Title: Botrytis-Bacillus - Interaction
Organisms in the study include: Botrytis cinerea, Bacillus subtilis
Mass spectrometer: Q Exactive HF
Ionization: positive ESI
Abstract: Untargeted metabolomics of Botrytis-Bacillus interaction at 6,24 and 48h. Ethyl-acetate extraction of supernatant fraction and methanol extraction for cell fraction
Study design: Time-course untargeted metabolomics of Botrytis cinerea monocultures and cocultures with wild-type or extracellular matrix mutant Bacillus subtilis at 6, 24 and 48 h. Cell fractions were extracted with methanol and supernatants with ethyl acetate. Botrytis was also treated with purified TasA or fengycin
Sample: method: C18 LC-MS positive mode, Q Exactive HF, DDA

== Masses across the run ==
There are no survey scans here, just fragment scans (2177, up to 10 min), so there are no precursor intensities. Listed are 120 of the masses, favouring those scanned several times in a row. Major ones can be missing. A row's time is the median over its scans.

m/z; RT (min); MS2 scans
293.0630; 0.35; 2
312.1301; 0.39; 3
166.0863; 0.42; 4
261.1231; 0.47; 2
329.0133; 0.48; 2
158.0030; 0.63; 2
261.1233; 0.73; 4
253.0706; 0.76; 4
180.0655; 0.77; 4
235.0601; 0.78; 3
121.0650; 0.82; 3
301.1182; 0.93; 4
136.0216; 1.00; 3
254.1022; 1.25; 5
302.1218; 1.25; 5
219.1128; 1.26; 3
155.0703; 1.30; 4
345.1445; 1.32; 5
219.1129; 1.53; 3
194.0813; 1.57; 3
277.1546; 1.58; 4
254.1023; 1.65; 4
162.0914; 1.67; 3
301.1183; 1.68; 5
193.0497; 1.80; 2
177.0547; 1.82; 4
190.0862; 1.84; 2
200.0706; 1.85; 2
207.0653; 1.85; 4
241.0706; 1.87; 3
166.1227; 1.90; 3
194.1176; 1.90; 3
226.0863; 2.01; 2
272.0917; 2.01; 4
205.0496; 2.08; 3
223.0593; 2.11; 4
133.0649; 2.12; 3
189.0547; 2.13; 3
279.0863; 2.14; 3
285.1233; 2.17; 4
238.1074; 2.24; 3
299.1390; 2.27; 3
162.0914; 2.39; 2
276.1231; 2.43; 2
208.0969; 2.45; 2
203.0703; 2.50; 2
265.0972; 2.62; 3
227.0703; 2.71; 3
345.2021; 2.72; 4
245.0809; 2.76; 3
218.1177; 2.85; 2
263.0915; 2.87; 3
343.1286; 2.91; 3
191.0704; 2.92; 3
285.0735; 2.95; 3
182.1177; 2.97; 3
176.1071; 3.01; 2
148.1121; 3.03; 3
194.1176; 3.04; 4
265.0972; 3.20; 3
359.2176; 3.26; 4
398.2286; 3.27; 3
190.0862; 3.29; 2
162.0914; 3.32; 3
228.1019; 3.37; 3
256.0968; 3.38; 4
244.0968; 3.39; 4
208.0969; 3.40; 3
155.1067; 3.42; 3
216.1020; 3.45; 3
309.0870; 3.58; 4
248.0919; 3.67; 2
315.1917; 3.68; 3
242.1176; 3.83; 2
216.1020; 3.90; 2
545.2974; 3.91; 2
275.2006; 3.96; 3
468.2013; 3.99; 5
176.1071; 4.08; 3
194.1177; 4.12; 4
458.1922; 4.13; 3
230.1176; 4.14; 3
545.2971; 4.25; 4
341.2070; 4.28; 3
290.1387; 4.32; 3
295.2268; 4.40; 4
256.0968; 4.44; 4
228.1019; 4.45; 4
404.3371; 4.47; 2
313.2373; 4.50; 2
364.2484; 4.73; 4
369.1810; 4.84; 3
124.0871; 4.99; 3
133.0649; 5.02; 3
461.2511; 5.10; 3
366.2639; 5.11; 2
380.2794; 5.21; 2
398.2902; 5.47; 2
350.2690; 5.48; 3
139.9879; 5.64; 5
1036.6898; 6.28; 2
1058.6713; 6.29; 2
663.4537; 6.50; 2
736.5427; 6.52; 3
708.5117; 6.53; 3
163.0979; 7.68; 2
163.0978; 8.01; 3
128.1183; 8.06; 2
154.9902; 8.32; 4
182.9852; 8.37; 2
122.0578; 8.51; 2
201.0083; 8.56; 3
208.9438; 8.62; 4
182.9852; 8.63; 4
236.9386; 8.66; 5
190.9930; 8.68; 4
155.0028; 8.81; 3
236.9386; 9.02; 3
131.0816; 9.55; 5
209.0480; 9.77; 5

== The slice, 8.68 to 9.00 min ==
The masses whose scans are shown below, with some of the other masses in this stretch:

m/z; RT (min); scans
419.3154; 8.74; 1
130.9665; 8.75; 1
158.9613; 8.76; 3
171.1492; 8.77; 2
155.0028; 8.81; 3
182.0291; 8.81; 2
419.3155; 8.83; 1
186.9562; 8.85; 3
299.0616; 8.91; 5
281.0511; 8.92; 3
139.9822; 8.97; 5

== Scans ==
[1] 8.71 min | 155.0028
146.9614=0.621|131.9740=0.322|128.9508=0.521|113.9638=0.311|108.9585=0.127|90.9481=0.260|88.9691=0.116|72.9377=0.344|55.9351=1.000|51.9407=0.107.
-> Reads as inorganic or metal-containing ion.

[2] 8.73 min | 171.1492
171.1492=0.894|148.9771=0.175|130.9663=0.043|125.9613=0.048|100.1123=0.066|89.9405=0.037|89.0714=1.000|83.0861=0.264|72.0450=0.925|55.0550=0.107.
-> Likely formula C9H18N2O ([M+H]+, ion C9H19N2O+).
Peak assignments:
  171.1492 precursor
  100.1123 C6H14N+ loss of C3H5NO
  89.0714 C3H9N2O+ loss of C6H10
  83.0861 C6H11+ loss of C3H8N2O
  72.0450 C3H6NO+ loss of C6H13N
  55.0550 C4H7+ loss of C5H12N2O
Candidates for C9H18N2O [M+H]+, with the chance of each:
  3-Cyclohexyl-1,1-dimethylurea, CN(C)C(=O)NC1CCCCC1, p=0.28
  something else, p=0.72

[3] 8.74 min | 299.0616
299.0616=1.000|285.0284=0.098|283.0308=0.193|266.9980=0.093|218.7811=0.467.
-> Best ion formula, uncertain: C12H16N2O3PS+. This scan alone may not settle the call.

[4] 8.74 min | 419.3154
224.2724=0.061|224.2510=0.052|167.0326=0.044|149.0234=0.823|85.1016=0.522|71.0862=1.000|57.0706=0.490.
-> Likely formula C26H42O4 ([M+H]+, ion C26H43O4+). Class: Benzene and substituted derivatives.
Peak assignments:
  149.0234 C8H5O3+
  85.1016 C6H13+
  71.0862 C5H11+
  57.0706 C4H9+

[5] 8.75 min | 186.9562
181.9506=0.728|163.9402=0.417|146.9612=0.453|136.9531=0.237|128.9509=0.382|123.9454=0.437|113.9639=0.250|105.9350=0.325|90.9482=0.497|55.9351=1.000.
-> Reads as inorganic or metal-containing ion.

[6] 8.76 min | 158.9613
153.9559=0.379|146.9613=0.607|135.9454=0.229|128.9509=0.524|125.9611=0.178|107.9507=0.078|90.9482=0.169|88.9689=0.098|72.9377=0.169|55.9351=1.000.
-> Reads as salt cluster ion.

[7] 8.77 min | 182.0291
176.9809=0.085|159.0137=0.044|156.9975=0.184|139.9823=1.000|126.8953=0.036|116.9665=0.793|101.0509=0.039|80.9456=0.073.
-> Reads as inorganic or metal-containing ion.

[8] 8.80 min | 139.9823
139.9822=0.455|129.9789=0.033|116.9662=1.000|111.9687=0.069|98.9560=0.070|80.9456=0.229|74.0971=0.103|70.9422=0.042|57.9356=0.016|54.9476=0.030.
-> Reads as inorganic or metal-containing ion.

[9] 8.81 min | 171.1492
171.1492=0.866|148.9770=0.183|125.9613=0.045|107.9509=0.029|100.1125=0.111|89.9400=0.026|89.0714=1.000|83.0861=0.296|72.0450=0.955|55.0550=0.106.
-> Likely formula C9H18N2O ([M+H]+, ion C9H19N2O+).
Peak assignments:
  171.1492 precursor
  100.1125 C6H14N+ loss of C3H5NO
  89.0714 C3H9N2O+ loss of C6H10
  83.0861 C6H11+ loss of C3H8N2O
  72.0450 C3H6NO+ loss of C6H13N
  55.0550 C4H7+ loss of C5H12N2O
Candidates for C9H18N2O [M+H]+, with the chance of each:
  3-Cyclohexyl-1,1-dimethylurea, CN(C)C(=O)NC1CCCCC1, p=0.28
  something else, p=0.72

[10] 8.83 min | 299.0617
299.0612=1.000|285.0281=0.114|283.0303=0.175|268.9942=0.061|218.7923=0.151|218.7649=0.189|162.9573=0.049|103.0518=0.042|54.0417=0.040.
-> Best ion formula, uncertain: C12H16N2O3PS+. This scan alone may not settle the call.

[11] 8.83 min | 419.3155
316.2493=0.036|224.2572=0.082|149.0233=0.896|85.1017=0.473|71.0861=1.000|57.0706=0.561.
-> Likely formula C26H42O4 ([M+H]+, ion C26H43O4+). Class: Benzene and substituted derivatives.
Peak assignments:
  149.0233 C8H5O3+
  85.1017 C6H13+
  71.0861 C5H11+
  57.0706 C4H9+

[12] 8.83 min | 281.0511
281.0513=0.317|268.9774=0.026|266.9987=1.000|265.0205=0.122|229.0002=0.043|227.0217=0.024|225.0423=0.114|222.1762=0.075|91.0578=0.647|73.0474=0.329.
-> Reads as siloxane background ion.

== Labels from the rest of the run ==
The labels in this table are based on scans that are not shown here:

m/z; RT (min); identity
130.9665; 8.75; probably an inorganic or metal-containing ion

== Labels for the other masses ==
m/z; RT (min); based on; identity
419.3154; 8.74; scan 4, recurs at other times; probably C26H42O4 [M+H]+ (perhaps background, or a peak's tail)
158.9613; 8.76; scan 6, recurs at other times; probably a salt cluster ion (perhaps background, or a peak's tail)
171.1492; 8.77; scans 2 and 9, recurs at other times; probably C9H18N2O [M+H]+ (perhaps background, or a peak's tail)
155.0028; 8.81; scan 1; probably an inorganic or metal-containing ion
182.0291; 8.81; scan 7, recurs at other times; probably an inorganic or metal-containing ion (perhaps background, or a peak's tail)
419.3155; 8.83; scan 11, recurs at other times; probably C26H42O4 [M+H]+ (perhaps background, or a peak's tail)
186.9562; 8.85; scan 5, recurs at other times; probably an inorganic or metal-containing ion (perhaps background, or a peak's tail)
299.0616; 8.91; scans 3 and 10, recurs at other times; tentatively C12H16N2O3PS+ (perhaps background, or a peak's tail)
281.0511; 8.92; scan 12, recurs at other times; probably a siloxane background ion (perhaps background, or a peak's tail)
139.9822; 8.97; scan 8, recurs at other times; probably an inorganic or metal-containing ion (perhaps background, or a peak's tail)